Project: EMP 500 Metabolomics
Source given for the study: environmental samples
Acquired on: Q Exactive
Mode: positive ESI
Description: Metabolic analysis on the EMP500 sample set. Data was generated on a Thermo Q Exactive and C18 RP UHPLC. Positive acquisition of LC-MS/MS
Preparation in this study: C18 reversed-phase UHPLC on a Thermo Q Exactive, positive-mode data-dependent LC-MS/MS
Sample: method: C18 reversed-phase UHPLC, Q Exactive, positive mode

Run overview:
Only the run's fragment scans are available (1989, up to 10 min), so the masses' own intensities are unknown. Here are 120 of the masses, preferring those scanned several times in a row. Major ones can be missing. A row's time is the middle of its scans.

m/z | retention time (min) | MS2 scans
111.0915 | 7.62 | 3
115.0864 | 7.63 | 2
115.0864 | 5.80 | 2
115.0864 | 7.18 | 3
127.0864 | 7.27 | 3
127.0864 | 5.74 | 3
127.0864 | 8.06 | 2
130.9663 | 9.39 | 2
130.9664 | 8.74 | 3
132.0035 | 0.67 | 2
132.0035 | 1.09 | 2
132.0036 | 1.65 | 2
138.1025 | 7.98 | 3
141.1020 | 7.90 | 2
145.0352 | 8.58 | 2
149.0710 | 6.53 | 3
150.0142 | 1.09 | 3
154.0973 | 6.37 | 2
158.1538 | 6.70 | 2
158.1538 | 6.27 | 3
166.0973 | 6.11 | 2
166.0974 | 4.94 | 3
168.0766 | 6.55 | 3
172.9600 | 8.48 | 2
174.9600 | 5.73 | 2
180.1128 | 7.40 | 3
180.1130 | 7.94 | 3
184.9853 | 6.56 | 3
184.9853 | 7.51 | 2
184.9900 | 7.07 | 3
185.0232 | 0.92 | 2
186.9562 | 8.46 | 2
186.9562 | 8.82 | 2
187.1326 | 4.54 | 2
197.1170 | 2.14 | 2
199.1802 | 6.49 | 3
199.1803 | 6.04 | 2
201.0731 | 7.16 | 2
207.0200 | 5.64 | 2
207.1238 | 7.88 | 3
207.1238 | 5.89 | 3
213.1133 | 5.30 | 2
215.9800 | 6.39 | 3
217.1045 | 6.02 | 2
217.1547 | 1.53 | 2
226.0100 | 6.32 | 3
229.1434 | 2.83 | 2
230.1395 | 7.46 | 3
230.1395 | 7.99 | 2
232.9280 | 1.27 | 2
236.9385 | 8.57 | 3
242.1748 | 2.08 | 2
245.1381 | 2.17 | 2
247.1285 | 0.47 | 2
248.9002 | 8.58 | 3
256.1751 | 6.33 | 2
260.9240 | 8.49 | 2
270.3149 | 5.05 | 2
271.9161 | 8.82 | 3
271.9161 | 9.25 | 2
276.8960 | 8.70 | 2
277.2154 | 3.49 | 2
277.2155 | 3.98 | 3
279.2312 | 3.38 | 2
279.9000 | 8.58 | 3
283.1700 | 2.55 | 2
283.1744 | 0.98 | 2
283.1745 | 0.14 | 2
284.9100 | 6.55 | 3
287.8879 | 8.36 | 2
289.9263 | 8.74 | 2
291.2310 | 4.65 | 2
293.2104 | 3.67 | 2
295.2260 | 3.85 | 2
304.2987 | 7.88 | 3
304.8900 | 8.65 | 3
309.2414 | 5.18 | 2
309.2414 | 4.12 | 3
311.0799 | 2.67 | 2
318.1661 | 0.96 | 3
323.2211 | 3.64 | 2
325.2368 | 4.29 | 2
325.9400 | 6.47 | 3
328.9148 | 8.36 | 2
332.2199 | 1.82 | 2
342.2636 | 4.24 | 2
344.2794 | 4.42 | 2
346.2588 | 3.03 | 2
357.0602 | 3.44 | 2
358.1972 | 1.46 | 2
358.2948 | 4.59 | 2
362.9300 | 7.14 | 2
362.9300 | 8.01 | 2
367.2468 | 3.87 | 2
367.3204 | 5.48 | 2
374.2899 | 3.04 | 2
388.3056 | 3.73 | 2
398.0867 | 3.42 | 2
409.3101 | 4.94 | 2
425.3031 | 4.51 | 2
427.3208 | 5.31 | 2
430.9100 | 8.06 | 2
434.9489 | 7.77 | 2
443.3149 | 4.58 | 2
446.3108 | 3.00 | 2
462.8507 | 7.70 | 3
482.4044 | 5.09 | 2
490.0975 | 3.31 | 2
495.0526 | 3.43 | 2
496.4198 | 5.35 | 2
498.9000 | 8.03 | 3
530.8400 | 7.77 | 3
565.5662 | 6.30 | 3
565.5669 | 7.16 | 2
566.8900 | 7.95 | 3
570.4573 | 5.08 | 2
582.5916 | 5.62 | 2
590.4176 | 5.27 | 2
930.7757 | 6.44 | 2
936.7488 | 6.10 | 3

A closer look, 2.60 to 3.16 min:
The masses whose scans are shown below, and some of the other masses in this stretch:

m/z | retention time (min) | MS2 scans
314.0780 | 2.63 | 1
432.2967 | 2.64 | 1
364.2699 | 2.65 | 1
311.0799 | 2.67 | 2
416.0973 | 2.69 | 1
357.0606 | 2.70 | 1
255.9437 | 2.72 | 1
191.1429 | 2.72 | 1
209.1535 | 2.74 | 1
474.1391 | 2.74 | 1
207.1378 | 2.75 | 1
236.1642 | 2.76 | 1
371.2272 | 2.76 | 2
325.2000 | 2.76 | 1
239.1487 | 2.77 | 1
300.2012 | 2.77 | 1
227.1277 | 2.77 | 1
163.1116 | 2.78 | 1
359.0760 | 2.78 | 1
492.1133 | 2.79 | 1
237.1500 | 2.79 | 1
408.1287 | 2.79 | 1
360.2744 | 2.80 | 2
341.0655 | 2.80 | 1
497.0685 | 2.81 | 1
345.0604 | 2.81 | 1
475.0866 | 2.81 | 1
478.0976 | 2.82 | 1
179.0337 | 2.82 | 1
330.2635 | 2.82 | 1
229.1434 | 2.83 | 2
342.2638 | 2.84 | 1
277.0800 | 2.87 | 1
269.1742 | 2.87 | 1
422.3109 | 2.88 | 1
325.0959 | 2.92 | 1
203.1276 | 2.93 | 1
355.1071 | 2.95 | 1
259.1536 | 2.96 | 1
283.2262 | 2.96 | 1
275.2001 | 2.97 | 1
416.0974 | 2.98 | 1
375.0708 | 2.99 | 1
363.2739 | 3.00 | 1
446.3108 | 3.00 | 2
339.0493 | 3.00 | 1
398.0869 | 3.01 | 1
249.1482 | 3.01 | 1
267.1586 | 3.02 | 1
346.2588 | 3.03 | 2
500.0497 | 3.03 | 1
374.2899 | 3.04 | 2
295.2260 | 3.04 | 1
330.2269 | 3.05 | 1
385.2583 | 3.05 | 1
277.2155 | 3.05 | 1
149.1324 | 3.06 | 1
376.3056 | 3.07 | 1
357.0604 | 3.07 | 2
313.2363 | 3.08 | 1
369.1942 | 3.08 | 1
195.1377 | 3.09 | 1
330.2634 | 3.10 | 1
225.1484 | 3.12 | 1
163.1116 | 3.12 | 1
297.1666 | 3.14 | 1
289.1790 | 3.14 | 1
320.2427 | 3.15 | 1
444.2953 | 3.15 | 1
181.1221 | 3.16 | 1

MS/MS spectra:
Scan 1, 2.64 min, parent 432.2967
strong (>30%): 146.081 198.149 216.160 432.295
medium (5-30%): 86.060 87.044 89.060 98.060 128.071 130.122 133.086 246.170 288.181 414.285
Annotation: Best ion formula, uncertain: C22H42NO7+.
Assigned peaks: 432.295 precursor; 414.285 C22H40NO6+; 288.181 C14H26NO5+; 246.170 C12H24NO4+; 216.160 C11H22NO3+; 198.149 C11H20NO2+; 146.081 C6H12NO3+; 133.086 C6H13O3+; 130.122 C7H16NO+; 128.071 C6H10NO2+; 98.060 C5H8NO+; 89.060 C4H9O2+; 87.044 C4H7O2+; 86.060 C4H8NO+

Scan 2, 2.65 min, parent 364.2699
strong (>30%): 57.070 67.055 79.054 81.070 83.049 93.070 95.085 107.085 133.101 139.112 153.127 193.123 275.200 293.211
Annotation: Ion C18H38NO6+, likely [M+NH4]+ of C18H34O6; structure open.
Assigned peaks: 293.211 C18H29O3+; 275.200 C18H27O2+; 193.123 C12H17O2+; 153.127 C10H17O+; 139.112 C9H15O+; 133.101 C10H13+; 107.085 C8H11+; 95.085 C7H11+; 93.070 C7H9+; 83.049 C5H7O+; 81.070 C6H9+; 79.054 C6H7+; 67.055 C5H7+; 57.070 C4H9+

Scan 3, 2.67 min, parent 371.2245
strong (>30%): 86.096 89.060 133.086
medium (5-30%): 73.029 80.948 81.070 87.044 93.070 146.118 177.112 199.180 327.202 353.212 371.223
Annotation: Best ion formula, uncertain: C19H32NO6+. What was isolated is the M+1 isotope of that ion.

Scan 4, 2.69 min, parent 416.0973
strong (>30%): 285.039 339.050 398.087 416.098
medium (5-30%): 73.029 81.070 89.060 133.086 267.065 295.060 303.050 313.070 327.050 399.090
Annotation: Ion C20H18NO9+, likely [M+H]+ of C20H17NO9; structure open.
Structure candidates for C20H17NO9 [M+H]+, most likely first: CC(=O)NCc1c(O)c(C(=O)O)c(C)c2c1OC(=O)c1c(C)cc(O)c(C=O)c1O2 (in silico), p=0.16; something else, p=0.84
Assigned peaks: 416.098 precursor; 398.087 C20H16NO8+; 339.050 C18H11O7+; 327.050 C17H11O7+; 313.070 C17H13O6+; 303.050 C15H11O7+; 295.060 C17H11O5+; 285.039 C15H9O6+; 267.065 C16H11O4+; 89.060 C4H9O2+; 81.070 C6H9+; 73.029 C3H5O2+

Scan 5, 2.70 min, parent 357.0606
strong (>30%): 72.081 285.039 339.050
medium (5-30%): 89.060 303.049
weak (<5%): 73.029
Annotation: Composition C18H13O8+; not identified further.
Assigned peaks: 339.050 C18H11O7+; 303.049 C15H11O7+; 285.039 C15H9O6+; 73.029 C3H5O2+

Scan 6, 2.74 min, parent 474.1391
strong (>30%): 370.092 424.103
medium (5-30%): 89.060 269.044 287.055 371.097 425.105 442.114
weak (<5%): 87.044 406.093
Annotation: Tentative formulas, best first: C23H24NO10+ 0.90. Under C23H24NO10+: peaks explained: 442.114 C22H20NO9+, 424.103 C22H18NO8+, 406.093 C22H16NO7+, 370.092 C19H16NO7+, 287.055 C15H11O6+, 269.044 C15H9O5+, 89.060 C4H9O2+, 87.044 C4H7O2+.

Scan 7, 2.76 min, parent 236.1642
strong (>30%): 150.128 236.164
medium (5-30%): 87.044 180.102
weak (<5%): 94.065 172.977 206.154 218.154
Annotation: Composition C14H22NO2+; not identified further.
Assigned peaks: 236.164 precursor; 218.154 C14H20NO+; 206.154 C13H20NO+; 180.102 C10H14NO2+; 150.128 C10H16N+; 94.065 C6H8N+; 87.044 C4H7O2+

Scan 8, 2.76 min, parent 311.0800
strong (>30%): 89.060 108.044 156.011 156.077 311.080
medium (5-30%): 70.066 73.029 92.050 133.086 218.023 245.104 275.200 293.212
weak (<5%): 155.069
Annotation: [M+H]+ of C12H14N4O4S. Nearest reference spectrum Sulfadimethoxine, COc1cc(NS(=O)(=O)c2ccc(N)cc2)nc(OC)n1; the fit is partial, so an isomer is as likely. The isomer Sulfadoxine (COc1ncnc(NS(=O)(=O)c2ccc(N)cc2)c1OC) fits about as well.
Assigned peaks: 311.080 precursor; 245.104 C12H13N4O2+; 218.023 C6H8N3O4S+; 156.077 C6H10N3O2+; 156.011 C6H6NO2S+; 108.044 C6H6NO+; 92.050 C6H6N+

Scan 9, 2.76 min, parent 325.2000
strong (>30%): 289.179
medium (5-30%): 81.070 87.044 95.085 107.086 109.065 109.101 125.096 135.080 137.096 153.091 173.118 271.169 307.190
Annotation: Composition C18H29O5+; not identified further.
Assigned peaks: 307.190 C18H27O4+; 289.179 C18H25O3+; 271.169 C18H23O2+; 173.118 C9H17O3+; 153.091 C9H13O2+; 137.096 C9H13O+; 135.080 C9H11O+; 125.096 C8H13O+; 109.101 C8H13+; 109.065 C7H9O+; 107.086 C8H11+; 95.085 C7H11+; 87.044 C4H7O2+; 81.070 C6H9+

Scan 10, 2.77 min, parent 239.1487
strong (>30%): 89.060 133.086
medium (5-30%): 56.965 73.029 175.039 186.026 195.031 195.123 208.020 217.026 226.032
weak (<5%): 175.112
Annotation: Ion C10H23O6+, likely [M+H]+ of C10H22O6; structure open.
Structure candidates for C10H22O6 [M+H]+, most likely first: pentaethylene glycol, OCCOCCOCCOCCOCCO, p=0.43; something else, p=0.57
Assigned peaks: 195.123 C8H19O5+; 133.086 C6H13O3+; 89.060 C4H9O2+; 73.029 C3H5O2+

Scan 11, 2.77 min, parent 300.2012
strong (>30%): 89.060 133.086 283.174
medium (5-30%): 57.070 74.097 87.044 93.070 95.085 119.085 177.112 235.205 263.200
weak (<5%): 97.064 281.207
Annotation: Composition C12H30NO7+; not identified further.
Assigned peaks: 283.174 C12H27O7+; 133.086 C6H13O3+; 119.085 C9H11+; 97.064 C6H9O+; 95.085 C7H11+; 93.070 C7H9+; 89.060 C4H9O2+; 87.044 C4H7O2+; 57.070 C4H9+

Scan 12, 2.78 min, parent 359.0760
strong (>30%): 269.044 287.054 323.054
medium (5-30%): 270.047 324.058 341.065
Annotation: Ion C18H15O8+, likely [M+H]+ of C18H14O8; structure open.
Assigned peaks: 341.065 C18H13O7+; 323.054 C18H11O6+; 287.054 C15H11O6+; 269.044 C15H9O5+

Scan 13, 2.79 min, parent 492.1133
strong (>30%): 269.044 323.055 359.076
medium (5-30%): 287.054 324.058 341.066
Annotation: Tentatively Cc1cc(O)c(CO)c2c1C(=O)Oc1c(COC(=O)C=CC(=O)O)c(O)c(C(=O)O)c(C)c1O2 or a related isomer (C22H18O12, [M+NH4]+).
Structure candidates, most likely first: Cc1cc(O)c(CO)c2c1C(=O)Oc1c(COC(=O)C=CC(=O)O)c(O)c(C(=O)O)c(C)c1O2 as [M+NH4]+, p=0.39; Cc1cc(O)c(CO)c2c1C(=O)Oc1c(CO)c(O)c(C(=O)NC(CC(=O)O)C(=O)O)c(C)c1O2 as [M+H]+ (in silico), p=0.09; something else, p=0.52
Assigned peaks: 359.076 C18H15O8+; 341.066 C18H13O7+; 323.055 C18H11O6+; 287.054 C15H11O6+; 269.044 C15H9O5+

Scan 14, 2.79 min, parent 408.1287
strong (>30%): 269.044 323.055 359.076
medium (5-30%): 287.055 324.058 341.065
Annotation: C19H18O9, [M+NH4]+: O1c2c(C)c(C(=O)O)c(O)c(COC)c2OC(=O)c2c(C)cc(O)c(CO)c21 or an isomer (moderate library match).
Assigned peaks: 359.076 C18H15O8+; 341.065 C18H13O7+; 323.055 C18H11O6+; 287.055 C15H11O6+

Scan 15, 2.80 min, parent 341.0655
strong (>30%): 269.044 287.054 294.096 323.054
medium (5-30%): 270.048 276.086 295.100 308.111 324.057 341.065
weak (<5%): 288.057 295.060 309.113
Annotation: Elutes with scan 12, and the two masses fit one molecule, C18H14O8, as [M+H]+ there and [M+H-H2O]+ here. That would make the ion C18H13O7+.
Assigned peaks: 341.065 precursor; 323.054 C18H11O6+; 295.060 C17H11O5+; 287.054 C15H11O6+; 269.044 C15H9O5+

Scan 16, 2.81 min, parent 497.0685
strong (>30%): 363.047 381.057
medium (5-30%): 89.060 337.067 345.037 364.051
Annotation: Elutes with scan 13, and together they fit one molecule, C22H18O12, as [M+NH4]+ there and [M+Na]+ here. That would make the ion C22H18NaO12+.
Structure candidates for C22H18O12 [M+Na]+, most likely first: Cc1cc(O)c(CO)c2c1C(=O)Oc1c(COC(=O)C=CC(=O)O)c(O)c(C(=O)O)c(C)c1O2, p=0.10; something else, p=0.90
Assigned peaks: 381.057 C18H14NaO8+; 363.047 C18H12NaO7+; 337.067 C17H14NaO6+; 89.060 C4H9O2+

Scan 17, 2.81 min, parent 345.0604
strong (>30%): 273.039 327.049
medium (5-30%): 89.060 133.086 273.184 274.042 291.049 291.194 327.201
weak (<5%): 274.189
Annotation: Composition C17H13O8+; not identified further.
Assigned peaks: 327.049 C17H11O7+; 291.049 C14H11O7+; 273.039 C14H9O6+

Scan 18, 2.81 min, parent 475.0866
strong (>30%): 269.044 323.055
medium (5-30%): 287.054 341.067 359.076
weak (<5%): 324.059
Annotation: Appears at about the same time as scan 13, and together they fit one molecule, C22H18O12, as [M+NH4]+ there and [M+H]+ here. That would make the ion C22H19O12+.
Assigned peaks: 359.076 C18H15O8+; 341.067 C18H13O7+; 323.055 C18H11O6+; 287.054 C15H11O6+; 269.044 C15H9O5+

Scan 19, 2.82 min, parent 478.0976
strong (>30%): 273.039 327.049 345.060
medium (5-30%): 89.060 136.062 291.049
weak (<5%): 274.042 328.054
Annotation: Level 4: C21H20NO12+.
Assigned peaks: 345.060 C17H13O8+; 327.049 C17H11O7+; 291.049 C14H11O7+; 273.039 C14H9O6+; 89.060 C4H9O2+

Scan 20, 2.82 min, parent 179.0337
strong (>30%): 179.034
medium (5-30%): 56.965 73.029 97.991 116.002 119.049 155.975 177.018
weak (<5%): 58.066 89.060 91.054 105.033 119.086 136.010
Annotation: Ion C9H7O4+, likely [M+H]+ of C9H6O4; structure open.

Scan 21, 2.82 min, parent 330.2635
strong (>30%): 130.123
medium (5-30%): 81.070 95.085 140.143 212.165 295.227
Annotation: Composition C18H36NO4+; not identified further.
Assigned peaks: 295.227 C18H31O3+; 212.165 C12H22NO2+; 140.143 C9H18N+; 130.123 C7H16NO+; 95.085 C7H11+; 81.070 C6H9+

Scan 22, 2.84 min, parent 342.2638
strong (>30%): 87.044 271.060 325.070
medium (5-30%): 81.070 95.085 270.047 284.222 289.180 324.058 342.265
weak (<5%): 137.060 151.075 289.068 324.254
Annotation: Best ion formula, uncertain: C19H36NO4+. Much of the strong signal is not assigned to this ion.

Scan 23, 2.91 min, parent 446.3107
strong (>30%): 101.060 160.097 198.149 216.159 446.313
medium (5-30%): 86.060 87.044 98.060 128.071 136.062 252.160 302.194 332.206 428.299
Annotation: Best ion formula, uncertain: C23H44NO7+.
Structure candidates for C23H43NO7 [M+H]+, most likely first: CCC1CCC(C)C(OC2C(C)CC(C)C(OC3OCC(C)(O)C(NC)C3O)C2O)O1, p=0.11; CCCC=CCCCCCCCC(=O)OCC(O)COC(OCC[N+](C)(C)C)C(=O)[O-], p=0.06; something else, p=0.83
Assigned peaks: 446.313 precursor; 428.299 C23H42NO6+; 332.206 C16H30NO6+; 216.159 C11H22NO3+; 198.149 C11H20NO2+; 160.097 C7H14NO3+; 128.071 C6H10NO2+; 101.060 C5H9O2+; 98.060 C5H8NO+; 87.044 C4H7O2+; 86.060 C4H8NO+

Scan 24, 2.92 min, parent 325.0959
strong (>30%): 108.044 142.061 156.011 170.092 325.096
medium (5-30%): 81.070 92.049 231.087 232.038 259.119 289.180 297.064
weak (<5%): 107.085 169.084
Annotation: Ion C13H17N4O4S+, likely [M+H]+ of C13H16N4O4S; structure open. Likely class: Benzene and substituted derivatives.
Structure candidates for C13H16N4O4S [M+H]+, most likely first: CCOc1nc(NS(=O)(=O)c2ccc(N)cc2)cc(OC)n1 (in silico), p=0.09; CCOc1cc(NS(=O)(=O)c2ccc(N)cc2)nc(OC)n1 (in silico), p=0.05; CCOc1cc(OC)nc(NS(=O)(=O)c2ccc(N)cc2)n1 (in silico), p=0.03; something else, p=0.83
Assigned peaks: 325.096 precursor; 297.064 C11H13N4O4S+; 259.119 C13H15N4O2+; 232.038 C7H10N3O4S+; 231.087 C11H11N4O2+; 170.092 C7H12N3O2+; 156.011 C6H6NO2S+; 142.061 C5H8N3O2+; 108.044 C6H6NO+; 107.085 C8H11+; 92.049 C6H6N+; 81.070 C6H9+

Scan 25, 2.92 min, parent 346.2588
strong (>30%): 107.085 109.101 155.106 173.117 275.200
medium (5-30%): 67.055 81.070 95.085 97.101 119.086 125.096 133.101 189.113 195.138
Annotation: Ion C18H36NO5+, likely [M+NH4]+ of C18H32O5; structure open.
Assigned peaks: 275.200 C18H27O2+; 189.113 C9H17O4+; 173.117 C9H17O3+; 155.106 C9H15O2+; 133.101 C10H13+; 125.096 C8H13O+; 119.086 C9H11+; 109.101 C8H13+; 107.085 C8H11+; 97.101 C7H13+; 95.085 C7H11+; 81.070 C6H9+; 67.055 C5H7+

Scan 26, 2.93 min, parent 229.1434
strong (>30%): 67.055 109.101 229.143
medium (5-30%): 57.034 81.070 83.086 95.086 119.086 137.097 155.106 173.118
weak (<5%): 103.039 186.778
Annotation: Composition C12H21O4+; not identified further.
Assigned peaks: 229.143 precursor; 173.118 C9H17O3+; 155.106 C9H15O2+; 137.097 C9H13O+; 119.086 C9H11+; 109.101 C8H13+; 103.039 C4H7O3+; 95.086 C7H11+; 83.086 C6H11+; 81.070 C6H9+; 67.055 C5H7+; 57.034 C3H5O+

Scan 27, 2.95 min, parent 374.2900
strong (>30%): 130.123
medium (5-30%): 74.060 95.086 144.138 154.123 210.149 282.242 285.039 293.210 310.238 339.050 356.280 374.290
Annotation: Ion C20H40NO5+, likely [M+H]+ of C20H39NO5; structure open.
Assigned peaks: 374.290 precursor; 356.280 C20H38NO4+; 310.238 C18H32NO3+; 293.210 C18H29O3+; 282.242 C17H32NO2+; 154.123 C9H16NO+; 144.138 C8H18NO+; 130.123 C7H16NO+; 95.086 C7H11+; 74.060 C3H8NO+

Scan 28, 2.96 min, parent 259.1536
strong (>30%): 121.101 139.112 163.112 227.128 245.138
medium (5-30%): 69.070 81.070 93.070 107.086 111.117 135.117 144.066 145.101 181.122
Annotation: Ion C13H23O5+, likely [M+H]+ of C13H22O5; structure open.
Assigned peaks: 245.138 C12H21O5+; 227.128 C12H19O4+; 181.122 C11H17O2+; 163.112 C11H15O+; 145.101 C11H13+; 139.112 C9H15O+; 135.117 C10H15+; 121.101 C9H13+; 111.117 C8H15+; 107.086 C8H11+; 93.070 C7H9+; 81.070 C6H9+; 69.070 C5H9+

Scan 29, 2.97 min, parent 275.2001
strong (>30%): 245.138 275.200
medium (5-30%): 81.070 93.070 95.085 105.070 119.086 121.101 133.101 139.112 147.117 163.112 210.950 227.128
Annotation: Composition C18H27O2+; not identified further.

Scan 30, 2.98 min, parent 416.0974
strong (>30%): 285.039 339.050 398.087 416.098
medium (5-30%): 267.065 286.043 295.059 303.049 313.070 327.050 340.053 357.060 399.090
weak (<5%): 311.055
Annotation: Composition C20H18NO9+; not identified further.
Assigned peaks: 416.098 precursor; 398.087 C20H16NO8+; 357.060 C18H13O8+; 339.050 C18H11O7+; 327.050 C17H11O7+; 313.070 C17H13O6+; 311.055 C17H11O6+; 303.049 C15H11O7+; 295.059 C17H11O5+; 285.039 C15H9O6+; 267.065 C16H11O4+

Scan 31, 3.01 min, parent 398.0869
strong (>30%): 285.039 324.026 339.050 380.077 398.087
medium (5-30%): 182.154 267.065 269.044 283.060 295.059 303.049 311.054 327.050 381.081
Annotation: Composition C20H16NO8+; not identified further.
Assigned peaks: 398.087 precursor; 380.077 C20H14NO7+; 339.050 C18H11O7+; 327.050 C17H11O7+; 311.054 C17H11O6+; 303.049 C15H11O7+; 295.059 C17H11O5+; 285.039 C15H9O6+; 283.060 C16H11O5+; 269.044 C15H9O5+; 267.065 C16H11O4+

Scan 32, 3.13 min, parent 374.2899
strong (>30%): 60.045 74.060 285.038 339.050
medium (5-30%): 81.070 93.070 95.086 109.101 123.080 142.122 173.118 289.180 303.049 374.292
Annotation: Ion C20H40NO5+, likely [M+H]+ of C20H39NO5; structure open. This scan alone may not settle the call.
Assigned peaks: 374.292 precursor; 173.118 C9H17O3+; 142.122 C8H16NO+; 123.080 C8H11O+; 109.101 C8H13+; 95.086 C7H11+; 93.070 C7H9+; 81.070 C6H9+; 74.060 C3H8NO+; 60.045 C2H6NO+

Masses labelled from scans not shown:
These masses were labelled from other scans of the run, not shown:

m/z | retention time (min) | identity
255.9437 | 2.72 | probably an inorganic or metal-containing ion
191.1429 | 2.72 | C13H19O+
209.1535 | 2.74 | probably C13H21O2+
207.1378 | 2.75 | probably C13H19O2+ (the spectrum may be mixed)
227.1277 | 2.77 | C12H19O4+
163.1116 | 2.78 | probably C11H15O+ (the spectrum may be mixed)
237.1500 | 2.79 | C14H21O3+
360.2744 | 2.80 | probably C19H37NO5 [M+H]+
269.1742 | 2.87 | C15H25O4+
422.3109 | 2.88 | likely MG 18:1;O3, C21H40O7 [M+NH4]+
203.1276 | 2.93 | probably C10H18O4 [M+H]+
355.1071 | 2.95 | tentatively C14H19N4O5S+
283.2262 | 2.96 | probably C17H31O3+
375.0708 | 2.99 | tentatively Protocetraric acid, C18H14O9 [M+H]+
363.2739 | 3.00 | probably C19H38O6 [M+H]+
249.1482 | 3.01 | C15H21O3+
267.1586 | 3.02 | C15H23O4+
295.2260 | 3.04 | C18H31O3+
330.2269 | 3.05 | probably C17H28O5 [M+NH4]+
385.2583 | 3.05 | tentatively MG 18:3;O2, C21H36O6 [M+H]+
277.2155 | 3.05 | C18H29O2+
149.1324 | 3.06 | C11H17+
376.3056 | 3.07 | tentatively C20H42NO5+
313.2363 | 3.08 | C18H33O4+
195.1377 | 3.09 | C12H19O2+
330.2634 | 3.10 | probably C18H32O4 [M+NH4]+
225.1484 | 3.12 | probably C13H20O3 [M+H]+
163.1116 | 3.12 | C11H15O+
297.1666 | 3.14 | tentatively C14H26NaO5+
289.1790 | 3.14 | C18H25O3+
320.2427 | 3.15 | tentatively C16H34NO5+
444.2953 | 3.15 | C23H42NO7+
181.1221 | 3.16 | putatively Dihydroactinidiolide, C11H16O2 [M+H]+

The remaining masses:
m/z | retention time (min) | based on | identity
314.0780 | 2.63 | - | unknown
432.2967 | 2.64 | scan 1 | tentatively C22H42NO7+
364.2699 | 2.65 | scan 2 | probably C18H34O6 [M+NH4]+
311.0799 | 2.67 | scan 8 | tentatively Sulfadimethoxine or an isomer, C12H14N4O4S [M+H]+, often an added standard
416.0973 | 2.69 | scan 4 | probably C20H17NO9 [M+H]+
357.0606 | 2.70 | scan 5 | C18H13O8+
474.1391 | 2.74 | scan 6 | unknown
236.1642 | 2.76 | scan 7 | C14H22NO2+
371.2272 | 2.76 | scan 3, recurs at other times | perhaps an isotope peak of C19H32NO6+ (perhaps background, or a peak's tail)
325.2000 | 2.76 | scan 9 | C18H29O5+
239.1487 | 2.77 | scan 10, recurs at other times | probably C10H22O6 [M+H]+ (perhaps background, or a peak's tail)
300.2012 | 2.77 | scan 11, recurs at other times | C12H30NO7+ (perhaps background, or a peak's tail)
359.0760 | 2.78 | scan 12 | probably C18H14O8 [M+H]+
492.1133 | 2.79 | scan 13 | tentatively Cc1cc(O)c(CO)c2c1C(=O)Oc1c(COC(=O)C=CC(=O)O)c(O)c(C(=O)O)c(C)c1O2 or an isomer, C22H18O12 [M+NH4]+
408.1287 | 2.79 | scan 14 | tentatively COCc1c(O)c(C(=O)O)c(C)c2c1OC(=O)c1c(C)cc(O)c(CO)c1O2 or an isomer, C19H18O9 [M+NH4]+
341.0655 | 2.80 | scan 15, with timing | probably [M+H-H2O]+ of the molecule that gives 359.0760 (C18H14O8)
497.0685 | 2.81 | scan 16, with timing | probably [M+Na]+ of the molecule that gives 492.1133 (C22H18O12)
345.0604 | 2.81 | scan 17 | C17H13O8+
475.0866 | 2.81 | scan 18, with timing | probably [M+H]+ of the molecule that gives 492.1133 (C22H18O12)
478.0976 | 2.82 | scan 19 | C21H20NO12+
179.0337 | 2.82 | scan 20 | probably C9H6O4 [M+H]+
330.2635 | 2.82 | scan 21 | C18H36NO4+
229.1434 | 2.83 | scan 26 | C12H21O4+
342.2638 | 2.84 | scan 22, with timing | probably [M+H-H2O]+ of the molecule that gives 360.2744 (C19H37NO5)
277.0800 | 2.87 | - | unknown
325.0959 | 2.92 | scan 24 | probably C13H16N4O4S [M+H]+
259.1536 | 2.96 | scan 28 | probably C13H22O5 [M+H]+
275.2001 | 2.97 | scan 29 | probably C18H27O2+
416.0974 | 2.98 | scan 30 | C20H18NO9+
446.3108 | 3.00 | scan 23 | tentatively C23H44NO7+
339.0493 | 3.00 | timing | probably [M+H-2H2O]+ of the molecule that gives 375.0708 (tentatively Protocetraric acid)
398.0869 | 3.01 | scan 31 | C20H16NO8+
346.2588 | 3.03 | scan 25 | probably C18H32O5 [M+NH4]+
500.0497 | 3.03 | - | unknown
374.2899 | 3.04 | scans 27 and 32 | probably C20H39NO5 [M+H]+
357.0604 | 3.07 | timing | probably [M+H-H2O]+ of the molecule that gives 375.0708 (tentatively Protocetraric acid)
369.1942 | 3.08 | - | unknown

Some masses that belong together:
- At 2.78 min, 2 masses probably come from one molecule, C18H14O8: 359.0760 [M+H]+ and 341.0655 [M+H-H2O]+.
- At 2.79 min, 3 masses probably come from one molecule, tentatively Cc1cc(O)c(CO)c2c1C(=O)Oc1c(COC(=O)C=CC(=O)O)c(O)c(C(=O)O)c(C)c1O2 or an isomer (C22H18O12): 492.1133 [M+NH4]+, 475.0866 [M+H]+ and 497.0685 [M+Na]+.
- At 2.80 min, 2 masses probably come from one molecule, C19H37NO5: 360.2744 [M+H]+ and 342.2638 [M+H-H2O]+.
- At 2.99 min, 3 masses probably come from one molecule, tentatively Protocetraric acid (C18H14O9): 375.0708 [M+H]+, 357.0604 [M+H-H2O]+ and 339.0493 [M+H-2H2O]+.